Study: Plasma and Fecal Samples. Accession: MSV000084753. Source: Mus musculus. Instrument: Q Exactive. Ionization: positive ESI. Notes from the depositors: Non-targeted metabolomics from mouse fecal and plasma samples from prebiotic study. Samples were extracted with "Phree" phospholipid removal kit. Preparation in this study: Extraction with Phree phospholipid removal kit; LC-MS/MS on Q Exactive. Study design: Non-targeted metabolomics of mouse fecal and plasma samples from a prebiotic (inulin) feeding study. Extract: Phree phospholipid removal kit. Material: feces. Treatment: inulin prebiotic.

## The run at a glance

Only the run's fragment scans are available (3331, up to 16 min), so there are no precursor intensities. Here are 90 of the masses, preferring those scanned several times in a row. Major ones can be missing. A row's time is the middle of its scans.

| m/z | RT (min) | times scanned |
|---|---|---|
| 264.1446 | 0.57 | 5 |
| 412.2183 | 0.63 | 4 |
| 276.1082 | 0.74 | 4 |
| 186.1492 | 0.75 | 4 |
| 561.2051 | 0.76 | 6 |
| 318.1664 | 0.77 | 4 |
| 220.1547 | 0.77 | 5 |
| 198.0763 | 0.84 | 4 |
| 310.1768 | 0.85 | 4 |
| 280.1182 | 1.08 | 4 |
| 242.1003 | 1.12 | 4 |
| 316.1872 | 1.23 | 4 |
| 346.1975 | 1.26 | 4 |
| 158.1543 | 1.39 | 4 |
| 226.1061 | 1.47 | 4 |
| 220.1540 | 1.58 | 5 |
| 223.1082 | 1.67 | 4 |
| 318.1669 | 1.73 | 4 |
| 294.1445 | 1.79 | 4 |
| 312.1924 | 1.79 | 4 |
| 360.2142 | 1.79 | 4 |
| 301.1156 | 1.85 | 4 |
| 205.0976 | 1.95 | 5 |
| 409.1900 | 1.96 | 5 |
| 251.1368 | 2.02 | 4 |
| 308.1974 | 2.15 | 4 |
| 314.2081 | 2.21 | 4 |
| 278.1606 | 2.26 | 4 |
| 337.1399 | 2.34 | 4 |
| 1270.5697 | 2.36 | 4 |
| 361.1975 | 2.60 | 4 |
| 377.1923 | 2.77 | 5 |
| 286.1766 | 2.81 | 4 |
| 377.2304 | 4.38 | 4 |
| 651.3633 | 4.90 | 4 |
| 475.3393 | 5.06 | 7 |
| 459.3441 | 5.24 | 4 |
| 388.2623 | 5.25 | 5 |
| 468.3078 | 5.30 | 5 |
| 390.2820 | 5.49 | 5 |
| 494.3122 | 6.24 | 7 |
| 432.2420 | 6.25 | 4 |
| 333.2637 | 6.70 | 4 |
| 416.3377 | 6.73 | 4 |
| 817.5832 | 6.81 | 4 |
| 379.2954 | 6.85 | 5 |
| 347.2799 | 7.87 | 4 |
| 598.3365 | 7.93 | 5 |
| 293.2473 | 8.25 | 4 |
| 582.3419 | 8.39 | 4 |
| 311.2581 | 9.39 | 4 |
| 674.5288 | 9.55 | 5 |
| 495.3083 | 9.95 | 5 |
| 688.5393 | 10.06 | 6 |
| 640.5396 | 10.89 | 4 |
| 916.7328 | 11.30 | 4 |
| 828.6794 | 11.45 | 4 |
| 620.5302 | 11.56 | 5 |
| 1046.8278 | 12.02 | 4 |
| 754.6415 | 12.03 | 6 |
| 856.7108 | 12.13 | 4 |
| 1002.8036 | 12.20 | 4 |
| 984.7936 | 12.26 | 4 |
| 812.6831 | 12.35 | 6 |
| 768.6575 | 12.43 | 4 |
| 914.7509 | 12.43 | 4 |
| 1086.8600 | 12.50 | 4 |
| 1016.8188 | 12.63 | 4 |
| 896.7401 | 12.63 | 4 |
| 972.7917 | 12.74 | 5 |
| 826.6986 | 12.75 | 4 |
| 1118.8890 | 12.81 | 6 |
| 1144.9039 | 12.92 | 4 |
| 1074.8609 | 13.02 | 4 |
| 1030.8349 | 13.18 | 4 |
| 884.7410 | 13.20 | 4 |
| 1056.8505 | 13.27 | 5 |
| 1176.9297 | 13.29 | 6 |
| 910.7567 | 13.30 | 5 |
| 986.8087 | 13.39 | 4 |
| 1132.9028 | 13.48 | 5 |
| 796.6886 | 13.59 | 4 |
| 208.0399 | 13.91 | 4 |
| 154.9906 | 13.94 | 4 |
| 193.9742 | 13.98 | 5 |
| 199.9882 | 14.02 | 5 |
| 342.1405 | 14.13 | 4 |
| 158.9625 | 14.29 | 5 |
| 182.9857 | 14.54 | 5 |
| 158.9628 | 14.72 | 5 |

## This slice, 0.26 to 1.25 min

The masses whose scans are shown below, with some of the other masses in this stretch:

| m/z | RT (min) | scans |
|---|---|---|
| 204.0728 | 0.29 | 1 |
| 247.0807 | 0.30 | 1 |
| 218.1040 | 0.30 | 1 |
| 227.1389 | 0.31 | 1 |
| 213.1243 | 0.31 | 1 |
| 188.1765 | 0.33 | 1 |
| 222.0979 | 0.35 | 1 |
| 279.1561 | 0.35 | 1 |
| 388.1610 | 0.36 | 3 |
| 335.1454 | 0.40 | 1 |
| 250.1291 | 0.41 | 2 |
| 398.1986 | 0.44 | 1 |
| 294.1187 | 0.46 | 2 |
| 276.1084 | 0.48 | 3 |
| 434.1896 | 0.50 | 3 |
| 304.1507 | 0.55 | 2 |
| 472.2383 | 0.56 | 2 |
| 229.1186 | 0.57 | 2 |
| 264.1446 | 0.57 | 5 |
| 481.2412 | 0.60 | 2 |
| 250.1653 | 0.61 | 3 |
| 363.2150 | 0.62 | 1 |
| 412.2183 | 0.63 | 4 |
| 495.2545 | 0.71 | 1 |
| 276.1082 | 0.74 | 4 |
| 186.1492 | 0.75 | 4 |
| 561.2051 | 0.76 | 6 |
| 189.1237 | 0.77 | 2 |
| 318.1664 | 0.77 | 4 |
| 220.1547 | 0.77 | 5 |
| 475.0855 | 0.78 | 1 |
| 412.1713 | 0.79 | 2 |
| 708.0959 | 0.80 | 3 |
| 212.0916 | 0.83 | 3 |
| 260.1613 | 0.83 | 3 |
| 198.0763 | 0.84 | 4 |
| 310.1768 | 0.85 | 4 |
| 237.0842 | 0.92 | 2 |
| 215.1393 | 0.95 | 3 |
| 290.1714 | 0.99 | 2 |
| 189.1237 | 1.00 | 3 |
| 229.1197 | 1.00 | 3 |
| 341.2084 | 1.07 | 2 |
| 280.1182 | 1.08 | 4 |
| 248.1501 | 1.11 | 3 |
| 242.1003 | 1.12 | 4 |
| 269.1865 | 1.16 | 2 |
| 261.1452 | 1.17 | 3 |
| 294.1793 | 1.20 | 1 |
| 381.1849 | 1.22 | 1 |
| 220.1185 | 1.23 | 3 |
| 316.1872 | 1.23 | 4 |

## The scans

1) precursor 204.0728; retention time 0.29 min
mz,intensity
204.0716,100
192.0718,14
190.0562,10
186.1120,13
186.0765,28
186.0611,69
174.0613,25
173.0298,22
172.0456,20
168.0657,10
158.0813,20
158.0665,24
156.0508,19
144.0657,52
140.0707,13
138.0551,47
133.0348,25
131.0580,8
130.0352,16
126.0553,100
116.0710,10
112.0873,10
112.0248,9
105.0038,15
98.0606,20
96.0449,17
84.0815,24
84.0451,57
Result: Losses from the precursor: CH2O to 174.0613, CH5N to 173.0298, CH2O2 to 158.0665. Fragments with one fitting formula: 144.0657 C6H10NO3+, 126.0553 C6H8NO2+.

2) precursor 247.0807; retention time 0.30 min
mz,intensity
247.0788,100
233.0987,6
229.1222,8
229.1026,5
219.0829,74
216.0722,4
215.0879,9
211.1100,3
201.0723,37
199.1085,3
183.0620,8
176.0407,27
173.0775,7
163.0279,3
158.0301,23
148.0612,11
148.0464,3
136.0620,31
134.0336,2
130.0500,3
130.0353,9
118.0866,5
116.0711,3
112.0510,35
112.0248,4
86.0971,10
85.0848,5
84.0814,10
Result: Fragments with one fitting formula: 84.0814 C5H10N+.

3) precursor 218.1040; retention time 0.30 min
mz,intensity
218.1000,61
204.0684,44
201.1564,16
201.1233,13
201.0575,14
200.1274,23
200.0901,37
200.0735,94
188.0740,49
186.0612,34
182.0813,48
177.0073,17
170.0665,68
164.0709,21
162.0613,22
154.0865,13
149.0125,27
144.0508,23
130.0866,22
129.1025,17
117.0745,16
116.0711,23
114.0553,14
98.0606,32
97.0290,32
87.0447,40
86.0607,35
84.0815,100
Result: Losses from the precursor: C5H8O4 to 86.0607. Fragments with one fitting formula: 130.0866 C6H12NO2+, 116.0711 C5H10NO2+, 114.0553 C5H8NO2+, 98.0606 C5H8NO+, 97.0290 C5H5O2+, 87.0447 C4H7O2+, 86.0607 C4H8NO+, 84.0815 C5H10N+. Possible markers: 84.0815 (lysine or pipecolate immonium).

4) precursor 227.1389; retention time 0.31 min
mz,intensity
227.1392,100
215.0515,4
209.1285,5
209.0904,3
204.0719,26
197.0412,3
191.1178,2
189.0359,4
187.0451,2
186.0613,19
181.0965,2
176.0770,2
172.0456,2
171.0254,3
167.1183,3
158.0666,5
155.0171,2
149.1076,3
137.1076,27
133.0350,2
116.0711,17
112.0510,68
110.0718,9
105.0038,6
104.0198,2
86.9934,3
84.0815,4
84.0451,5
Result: Ion formula C11H19N2O3+; adduct and structure open. This scan alone may not settle the call.

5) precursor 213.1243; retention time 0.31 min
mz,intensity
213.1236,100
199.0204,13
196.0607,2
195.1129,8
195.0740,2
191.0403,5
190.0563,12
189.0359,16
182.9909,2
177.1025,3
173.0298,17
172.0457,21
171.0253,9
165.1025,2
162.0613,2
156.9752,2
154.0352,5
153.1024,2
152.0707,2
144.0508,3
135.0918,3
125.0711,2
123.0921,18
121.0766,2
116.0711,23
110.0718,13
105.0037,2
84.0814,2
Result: Ion formula C10H17N2O3+; adduct and structure open. This scan alone may not settle the call.

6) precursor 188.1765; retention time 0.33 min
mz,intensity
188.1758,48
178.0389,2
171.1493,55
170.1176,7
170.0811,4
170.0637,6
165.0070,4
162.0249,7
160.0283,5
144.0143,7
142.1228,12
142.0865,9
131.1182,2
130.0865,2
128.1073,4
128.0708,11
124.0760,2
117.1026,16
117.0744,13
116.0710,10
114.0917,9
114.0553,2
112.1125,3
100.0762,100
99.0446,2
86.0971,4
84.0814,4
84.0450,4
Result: [M+H]+ of C9H21N3O; a weak lead is N1-Acetylspermidine, CC(=O)NCCCNCCCCN or something close to it. Confidence 0.52.
Ranked candidates for C9H21N3O [M+H]+:
  N1-Acetylspermidine, CC(=O)NCCCNCCCCN 0.11
  none of these 0.89
Assigned peaks:
  188.1758 precursor
  171.1493 C9H19N2O+ (loss of NH3)
  142.1228 C8H16NO+ (loss of CH6N2)
  117.1026 C5H13N2O+ (loss of C4H9N)
  114.0917 C6H12NO+ (loss of C3H10N2)
  100.0762 C5H10NO+ (loss of C4H12N2)

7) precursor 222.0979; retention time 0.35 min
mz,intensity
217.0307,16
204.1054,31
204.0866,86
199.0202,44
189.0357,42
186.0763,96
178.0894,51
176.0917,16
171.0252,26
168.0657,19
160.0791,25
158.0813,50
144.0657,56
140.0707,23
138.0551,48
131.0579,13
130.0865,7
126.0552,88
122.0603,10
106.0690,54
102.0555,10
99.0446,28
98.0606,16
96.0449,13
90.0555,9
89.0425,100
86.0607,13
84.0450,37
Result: C8H16NO6+; most likely C8H15NO6 as [M+H]+. No structure assigned. Confidence 0.95.
Assigned peaks:
  204.0866 C8H14NO5+ (loss of H2O)
  186.0763 C8H12NO4+ (loss of 2 H2O)
  176.0917 C7H14NO4+ (loss of CH2O2)
  168.0657 C8H10NO3+ (loss of 3 H2O)
  158.0813 C7H12NO3+ (loss of CH2O2 + H2O)
  144.0657 C6H10NO3+ (loss of C2H6O3)
  140.0707 C7H10NO2+
  138.0551 C7H8NO2+
  130.0865 C6H12NO2+ (loss of C2H4O4)
  126.0552 C6H8NO2+
  122.0603 C7H8NO+
  102.0555 C4H8NO2+
  99.0446 C5H7O2+
  98.0606 C5H8NO+
  96.0449 C5H6NO+
  90.0555 C3H8NO2+
  86.0607 C4H8NO+
  84.0450 C4H6NO+

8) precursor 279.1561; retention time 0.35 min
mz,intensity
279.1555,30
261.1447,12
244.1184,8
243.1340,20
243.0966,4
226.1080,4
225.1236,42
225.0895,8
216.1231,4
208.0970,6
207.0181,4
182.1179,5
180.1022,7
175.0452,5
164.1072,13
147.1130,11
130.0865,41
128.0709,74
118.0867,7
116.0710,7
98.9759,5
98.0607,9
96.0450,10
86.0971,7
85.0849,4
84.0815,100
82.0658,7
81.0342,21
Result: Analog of fructosyl-lysine (NC(CCCCNCC(=O)C(O)C(O)C(O)CO)C(=O)O); mass difference -30.0106, -CH2O. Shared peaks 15, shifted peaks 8. That gives C11H22N2O6 ([M+H]+). The scaffold is a hypothesis.
Assigned peaks:
  279.1555 precursor
  261.1447 C11H21N2O5+ (loss of H2O)
  243.1340 C11H19N2O4+ (loss of 2 H2O)
  225.1236 C11H17N2O3+ (loss of 3 H2O)
  208.0970 C11H14NO3+
  182.1179 C10H16NO2+
  180.1022 C10H14NO2+
  164.1072 C10H14NO+
  147.1130 C6H15N2O2+
  130.0865 C6H12NO2+
  128.0709 C6H10NO2+
  116.0710 C5H10NO2+
  98.0607 C5H8NO+
  96.0450 C5H6NO+
  86.0971 C5H12N+
  84.0815 C5H10N+
  82.0658 C5H8N+
  81.0342 C5H5O+

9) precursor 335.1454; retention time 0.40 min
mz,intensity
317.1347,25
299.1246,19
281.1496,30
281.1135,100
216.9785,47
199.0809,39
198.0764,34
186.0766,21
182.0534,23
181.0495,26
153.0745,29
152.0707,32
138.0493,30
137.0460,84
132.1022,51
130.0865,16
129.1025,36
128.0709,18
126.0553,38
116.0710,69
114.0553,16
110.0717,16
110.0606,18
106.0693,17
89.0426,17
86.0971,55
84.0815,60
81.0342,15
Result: Tentative composition C13H23N2O8+. Confidence 0.58.
Ranked candidates for C13H22N2O8 [M+H]+:
  5,7-Di-N-acetyl-legionaminic acid, CC(=O)NC(C(C)O)C1OC(O)(C(=O)O)CC(O)C1NC(C)=O 0.39
  5,7-diacetamido-4,6,8-trihydroxy-2-oxononanoic acid, CC(=O)NC(C(C)O)C(O)C(NC(C)=O)C(O)CC(=O)C(=O)O 0.04
  none of these 0.57
Assigned peaks:
  317.1347 C13H21N2O7+ (loss of H2O)
  299.1246 C13H19N2O6+ (loss of 2 H2O)
  281.1135 C13H17N2O5+ (loss of 3 H2O)
  199.0809 C6H15O7+
  198.0764 C9H12NO4+
  186.0766 C8H12NO4+
  181.0495 C9H9O4+
  152.0707 C8H10NO2+
  132.1022 C6H14NO2+
  130.0865 C6H12NO2+
  129.1025 C6H13N2O+
  128.0709 C6H10NO2+
  126.0553 C6H8NO2+
  116.0710 C5H10NO2+
  114.0553 C5H8NO2+
  110.0606 C6H8NO+
  86.0971 C5H12N+
  84.0815 C5H10N+
  81.0342 C5H5O+

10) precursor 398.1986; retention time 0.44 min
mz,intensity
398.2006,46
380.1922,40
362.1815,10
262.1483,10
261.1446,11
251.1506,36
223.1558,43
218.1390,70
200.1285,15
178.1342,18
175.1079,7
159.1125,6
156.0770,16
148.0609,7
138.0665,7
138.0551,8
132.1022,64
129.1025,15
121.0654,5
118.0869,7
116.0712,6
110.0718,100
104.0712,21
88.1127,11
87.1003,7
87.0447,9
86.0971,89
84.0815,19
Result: Fragments with one fitting formula: 156.0770 C6H10N3O2+, 138.0665 C6H8N3O+, 121.0654 C8H9O+, 118.0869 C5H12NO2+, 116.0712 C5H10NO2+, 104.0712 C4H10NO2+, 88.1127 C5H14N+, 87.0447 C4H7O2+, 86.0971 C5H12N+, 84.0815 C5H10N+. Possible markers: 86.0971 (leucine or isoleucine immonium), 84.0815 (lysine or pipecolate immonium).

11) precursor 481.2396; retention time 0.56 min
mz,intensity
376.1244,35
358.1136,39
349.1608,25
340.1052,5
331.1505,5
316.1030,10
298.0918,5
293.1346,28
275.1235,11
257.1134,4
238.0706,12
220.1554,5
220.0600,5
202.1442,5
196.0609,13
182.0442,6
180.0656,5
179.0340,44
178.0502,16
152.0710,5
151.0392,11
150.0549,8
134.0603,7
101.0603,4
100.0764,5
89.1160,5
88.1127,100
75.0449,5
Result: Fragments with one fitting formula: 88.1127 C5H14N+, 75.0449 C3H7O2+.

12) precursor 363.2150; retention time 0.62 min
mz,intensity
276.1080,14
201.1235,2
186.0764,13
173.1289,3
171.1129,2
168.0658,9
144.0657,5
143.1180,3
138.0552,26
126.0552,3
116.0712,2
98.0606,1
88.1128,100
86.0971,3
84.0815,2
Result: Ranked ion formulas (unconfirmed): C16H31N2O7+ 0.09. Fragments with one fitting formula: 88.1128 C5H14N+.

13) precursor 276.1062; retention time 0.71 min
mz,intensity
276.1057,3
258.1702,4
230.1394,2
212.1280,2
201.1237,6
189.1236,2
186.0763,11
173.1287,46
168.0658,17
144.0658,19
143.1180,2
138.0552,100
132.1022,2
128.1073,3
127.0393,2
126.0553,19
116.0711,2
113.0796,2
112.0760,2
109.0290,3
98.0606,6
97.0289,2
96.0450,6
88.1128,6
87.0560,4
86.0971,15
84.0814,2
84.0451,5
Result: [M+H-H2O]+ of C11H19NO8, probably N-Acetylmuramic Acid, CC(=O)NC1C(O)OC(CO)C(O)C1OC(C)C(=O)O. Confidence 0.74. Likely class: Organooxygen compounds.
Ranked candidates:
  N-Acetylmuramic Acid, CC(=O)NC1C(O)OC(CO)C(O)C1OC(C)C(=O)O as [M+H-H2O]+ 0.74
  CC(O)=NC1C2OCC(O2)C(O)C1OC(C)C(=O)O as [M+H]+ 0.13
  none of these 0.13
Assigned peaks:
  276.1057 precursor
  186.0763 C8H12NO4+ (loss of C3H6O3)
  168.0658 C8H10NO3+
  144.0658 C6H10NO3+
  138.0552 C7H8NO2+
  126.0553 C6H8NO2+
  98.0606 C5H8NO+
  96.0450 C5H6NO+
  88.1128 C5H14N+
  86.0971 C5H12N+
  84.0451 C4H6NO+

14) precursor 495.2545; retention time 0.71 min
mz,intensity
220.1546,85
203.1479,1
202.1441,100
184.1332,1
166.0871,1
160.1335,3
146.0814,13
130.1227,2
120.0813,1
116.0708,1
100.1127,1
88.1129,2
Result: Ranked ion formulas (unconfirmed): C21H39N2O11+ 0.33. Fragments with one fitting formula: 146.0814 C6H12NO3+.

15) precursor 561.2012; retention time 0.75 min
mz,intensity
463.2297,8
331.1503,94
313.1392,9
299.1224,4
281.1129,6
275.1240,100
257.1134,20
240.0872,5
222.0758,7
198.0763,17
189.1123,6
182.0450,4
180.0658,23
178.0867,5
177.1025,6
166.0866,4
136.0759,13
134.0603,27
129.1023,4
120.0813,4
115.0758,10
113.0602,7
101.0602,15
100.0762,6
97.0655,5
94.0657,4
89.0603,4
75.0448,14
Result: Fragments with one fitting formula: 115.0758 C6H11O2+, 113.0602 C6H9O2+, 101.0602 C5H9O2+, 100.0762 C5H10NO+, 75.0448 C3H7O2+.

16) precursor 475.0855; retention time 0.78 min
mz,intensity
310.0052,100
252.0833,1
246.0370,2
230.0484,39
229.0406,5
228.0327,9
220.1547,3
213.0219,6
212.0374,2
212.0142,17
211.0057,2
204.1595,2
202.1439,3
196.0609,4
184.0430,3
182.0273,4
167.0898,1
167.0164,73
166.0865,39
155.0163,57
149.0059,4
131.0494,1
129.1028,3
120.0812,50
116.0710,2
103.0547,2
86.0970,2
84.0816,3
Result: Ranked ion formulas (unconfirmed): C18H23N2O9S2+ 0.16. Fragments with one fitting formula: 120.0812 C8H10N+. Possible markers: 120.0812 (phenylalanine immonium).

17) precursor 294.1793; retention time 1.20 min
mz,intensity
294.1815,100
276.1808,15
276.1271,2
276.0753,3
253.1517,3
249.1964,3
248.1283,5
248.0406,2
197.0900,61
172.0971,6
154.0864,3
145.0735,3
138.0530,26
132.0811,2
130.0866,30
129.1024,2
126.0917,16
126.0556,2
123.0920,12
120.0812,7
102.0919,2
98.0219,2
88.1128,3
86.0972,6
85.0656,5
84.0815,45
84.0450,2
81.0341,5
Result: Fragments with one fitting formula: 130.0866 C6H12NO2+, 126.0917 C7H12NO+, 123.0920 C7H11N2+, 86.0972 C5H12N+, 85.0656 C5H9O+, 84.0815 C5H10N+, 81.0341 C5H5O+. Possible markers: 84.0815 (lysine or pipecolate immonium).

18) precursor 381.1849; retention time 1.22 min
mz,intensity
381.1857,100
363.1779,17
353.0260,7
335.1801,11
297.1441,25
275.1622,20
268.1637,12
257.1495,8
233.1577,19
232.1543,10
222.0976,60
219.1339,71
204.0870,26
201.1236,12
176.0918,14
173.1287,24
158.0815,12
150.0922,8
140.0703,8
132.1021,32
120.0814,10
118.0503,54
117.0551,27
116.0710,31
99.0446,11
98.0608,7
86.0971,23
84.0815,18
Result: Losses from the precursor: CH2O2 to 335.1801. Fragments with one fitting formula: 150.0922 C9H12NO+, 120.0814 C8H10N+, 118.0503 C4H8NO3+, 117.0551 C5H9O3+, 116.0710 C5H10NO2+, 99.0446 C5H7O2+, 98.0608 C5H8NO+, 86.0971 C5H12N+, 84.0815 C5H10N+. Possible markers: 86.0971 (leucine or isoleucine immonium), 84.0815 (lysine or pipecolate immonium).

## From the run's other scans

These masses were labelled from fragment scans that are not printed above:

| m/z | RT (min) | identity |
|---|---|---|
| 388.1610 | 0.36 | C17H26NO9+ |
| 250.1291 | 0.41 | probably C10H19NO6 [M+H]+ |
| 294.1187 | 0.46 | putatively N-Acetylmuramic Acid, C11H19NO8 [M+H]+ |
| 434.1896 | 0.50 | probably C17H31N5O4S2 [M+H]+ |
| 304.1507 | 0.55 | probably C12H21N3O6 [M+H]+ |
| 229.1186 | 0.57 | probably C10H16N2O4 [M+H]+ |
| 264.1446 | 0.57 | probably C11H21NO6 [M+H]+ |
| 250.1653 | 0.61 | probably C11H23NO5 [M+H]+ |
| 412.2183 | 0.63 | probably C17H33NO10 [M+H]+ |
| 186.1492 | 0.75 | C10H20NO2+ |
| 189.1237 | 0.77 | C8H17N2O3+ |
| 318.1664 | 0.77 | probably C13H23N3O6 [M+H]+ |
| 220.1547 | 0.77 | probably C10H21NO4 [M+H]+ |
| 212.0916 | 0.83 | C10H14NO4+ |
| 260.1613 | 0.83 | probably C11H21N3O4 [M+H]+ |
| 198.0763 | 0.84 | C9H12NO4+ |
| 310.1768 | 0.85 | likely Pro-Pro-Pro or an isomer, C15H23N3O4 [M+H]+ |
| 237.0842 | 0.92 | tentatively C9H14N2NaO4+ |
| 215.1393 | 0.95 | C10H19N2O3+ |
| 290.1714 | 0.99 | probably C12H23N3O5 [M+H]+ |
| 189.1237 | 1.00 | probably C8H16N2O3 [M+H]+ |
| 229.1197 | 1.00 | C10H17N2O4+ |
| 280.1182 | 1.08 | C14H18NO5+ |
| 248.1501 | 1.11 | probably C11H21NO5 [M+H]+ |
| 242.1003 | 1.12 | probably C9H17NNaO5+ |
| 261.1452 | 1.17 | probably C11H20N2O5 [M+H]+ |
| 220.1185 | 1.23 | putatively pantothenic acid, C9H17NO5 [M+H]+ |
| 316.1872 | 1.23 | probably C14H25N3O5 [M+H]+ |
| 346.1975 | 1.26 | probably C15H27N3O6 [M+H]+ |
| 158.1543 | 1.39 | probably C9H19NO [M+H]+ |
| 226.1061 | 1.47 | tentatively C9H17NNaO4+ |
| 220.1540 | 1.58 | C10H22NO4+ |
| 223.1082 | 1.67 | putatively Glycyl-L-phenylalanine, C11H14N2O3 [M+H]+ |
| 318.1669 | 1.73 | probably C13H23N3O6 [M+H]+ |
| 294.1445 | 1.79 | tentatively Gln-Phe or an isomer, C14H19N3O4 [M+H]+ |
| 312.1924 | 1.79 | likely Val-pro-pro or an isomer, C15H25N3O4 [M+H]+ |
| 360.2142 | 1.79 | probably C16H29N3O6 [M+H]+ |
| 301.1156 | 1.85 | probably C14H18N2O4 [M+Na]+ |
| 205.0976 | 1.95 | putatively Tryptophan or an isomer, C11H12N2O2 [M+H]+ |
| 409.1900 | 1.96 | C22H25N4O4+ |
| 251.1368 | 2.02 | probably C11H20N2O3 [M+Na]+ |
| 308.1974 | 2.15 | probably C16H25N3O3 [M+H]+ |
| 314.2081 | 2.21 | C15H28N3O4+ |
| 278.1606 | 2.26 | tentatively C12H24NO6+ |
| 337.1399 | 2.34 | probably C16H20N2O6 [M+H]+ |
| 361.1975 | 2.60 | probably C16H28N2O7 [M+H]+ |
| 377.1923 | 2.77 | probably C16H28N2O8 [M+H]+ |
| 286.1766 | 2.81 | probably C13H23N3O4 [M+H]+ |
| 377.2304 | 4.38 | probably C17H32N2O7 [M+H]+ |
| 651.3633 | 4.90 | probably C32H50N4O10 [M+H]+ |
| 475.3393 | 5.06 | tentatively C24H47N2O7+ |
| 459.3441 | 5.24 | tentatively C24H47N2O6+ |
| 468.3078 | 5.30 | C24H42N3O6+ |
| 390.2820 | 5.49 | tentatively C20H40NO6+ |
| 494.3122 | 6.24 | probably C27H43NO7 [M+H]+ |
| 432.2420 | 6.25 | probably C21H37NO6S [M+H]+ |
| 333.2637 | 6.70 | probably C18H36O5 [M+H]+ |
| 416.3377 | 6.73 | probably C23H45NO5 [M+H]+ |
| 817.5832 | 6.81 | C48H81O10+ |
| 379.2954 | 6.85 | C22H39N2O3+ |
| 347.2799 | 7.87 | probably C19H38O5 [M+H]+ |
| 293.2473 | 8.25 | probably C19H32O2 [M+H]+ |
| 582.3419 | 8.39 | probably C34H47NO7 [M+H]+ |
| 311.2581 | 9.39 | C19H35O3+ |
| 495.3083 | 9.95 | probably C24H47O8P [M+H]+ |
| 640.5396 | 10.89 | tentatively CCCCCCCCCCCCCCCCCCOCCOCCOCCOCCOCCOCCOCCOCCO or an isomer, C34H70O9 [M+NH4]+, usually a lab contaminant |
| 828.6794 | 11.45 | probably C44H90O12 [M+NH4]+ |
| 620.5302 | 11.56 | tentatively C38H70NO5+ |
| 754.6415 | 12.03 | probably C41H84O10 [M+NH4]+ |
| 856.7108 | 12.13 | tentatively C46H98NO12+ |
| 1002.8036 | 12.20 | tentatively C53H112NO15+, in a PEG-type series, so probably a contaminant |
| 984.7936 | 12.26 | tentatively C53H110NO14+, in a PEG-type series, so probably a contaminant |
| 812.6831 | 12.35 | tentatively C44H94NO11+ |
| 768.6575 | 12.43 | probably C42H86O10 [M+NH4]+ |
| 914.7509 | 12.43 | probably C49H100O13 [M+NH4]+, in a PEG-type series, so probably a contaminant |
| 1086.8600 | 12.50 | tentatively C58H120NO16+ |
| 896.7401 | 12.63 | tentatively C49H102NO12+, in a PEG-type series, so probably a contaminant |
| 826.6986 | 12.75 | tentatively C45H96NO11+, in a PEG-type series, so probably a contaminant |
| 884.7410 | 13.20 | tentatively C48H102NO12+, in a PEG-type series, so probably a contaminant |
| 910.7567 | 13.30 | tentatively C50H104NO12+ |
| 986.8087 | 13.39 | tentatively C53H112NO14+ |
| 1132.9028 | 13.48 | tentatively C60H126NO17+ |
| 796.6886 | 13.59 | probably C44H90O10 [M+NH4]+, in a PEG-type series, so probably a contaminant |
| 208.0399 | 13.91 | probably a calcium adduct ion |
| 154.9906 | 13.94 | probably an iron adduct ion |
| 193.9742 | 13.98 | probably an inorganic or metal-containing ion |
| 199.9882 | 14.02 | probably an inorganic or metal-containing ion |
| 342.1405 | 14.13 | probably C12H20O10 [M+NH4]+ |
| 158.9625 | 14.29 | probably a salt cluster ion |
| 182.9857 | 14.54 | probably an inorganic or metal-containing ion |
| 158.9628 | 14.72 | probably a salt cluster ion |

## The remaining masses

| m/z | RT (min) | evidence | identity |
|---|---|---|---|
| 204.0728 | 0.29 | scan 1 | not assigned |
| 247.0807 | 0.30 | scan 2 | not assigned |
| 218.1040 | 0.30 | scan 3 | not assigned |
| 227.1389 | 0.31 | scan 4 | probably C11H19N2O3+ |
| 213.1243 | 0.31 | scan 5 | probably C10H17N2O3+ |
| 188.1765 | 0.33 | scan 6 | tentatively N1-Acetylspermidine or an isomer, C9H21N3O [M+H]+ |
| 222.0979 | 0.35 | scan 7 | probably C8H15NO6 [M+H]+ |
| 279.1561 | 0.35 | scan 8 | probably C11H22N2O6 [M+H]+ |
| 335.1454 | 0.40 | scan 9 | tentatively C13H23N2O8+ |
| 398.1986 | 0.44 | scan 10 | not assigned |
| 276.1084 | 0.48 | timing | probably [M+H-H2O]+ of the molecule that gives 294.1187 (putatively N-Acetylmuramic Acid) |
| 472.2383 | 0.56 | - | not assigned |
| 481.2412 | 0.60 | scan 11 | not assigned |
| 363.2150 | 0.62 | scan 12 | not assigned |
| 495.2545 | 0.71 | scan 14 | not assigned |
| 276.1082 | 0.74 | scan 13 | likely N-Acetylmuramic Acid, C11H19NO8 [M+H-H2O]+ |
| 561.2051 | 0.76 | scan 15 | not assigned |
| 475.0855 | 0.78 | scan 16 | not assigned |
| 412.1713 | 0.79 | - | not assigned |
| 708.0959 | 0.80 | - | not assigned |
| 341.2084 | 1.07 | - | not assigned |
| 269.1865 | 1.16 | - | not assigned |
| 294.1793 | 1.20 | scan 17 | not assigned |
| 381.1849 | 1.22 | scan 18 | not assigned |
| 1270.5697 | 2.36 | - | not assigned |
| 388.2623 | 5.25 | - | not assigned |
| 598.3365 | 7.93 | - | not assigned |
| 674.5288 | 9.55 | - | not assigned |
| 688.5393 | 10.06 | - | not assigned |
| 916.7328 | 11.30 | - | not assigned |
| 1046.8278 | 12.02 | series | probably an ethoxylated polymer, in a series with steps of C2H4O |
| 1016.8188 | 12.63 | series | probably an ethoxylated polymer, in a series with steps of C2H4O |
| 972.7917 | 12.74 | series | probably an ethoxylated polymer, in a series with steps of C2H4O |
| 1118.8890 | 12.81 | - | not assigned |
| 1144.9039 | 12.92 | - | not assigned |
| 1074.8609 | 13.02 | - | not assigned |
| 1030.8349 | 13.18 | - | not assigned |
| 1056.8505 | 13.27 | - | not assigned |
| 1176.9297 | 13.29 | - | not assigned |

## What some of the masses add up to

- At 0.46 min, 2 masses probably come from one molecule, putatively N-Acetylmuramic Acid (C11H19NO8): 294.1187 [M+H]+ and 276.1084 [M+H-H2O]+.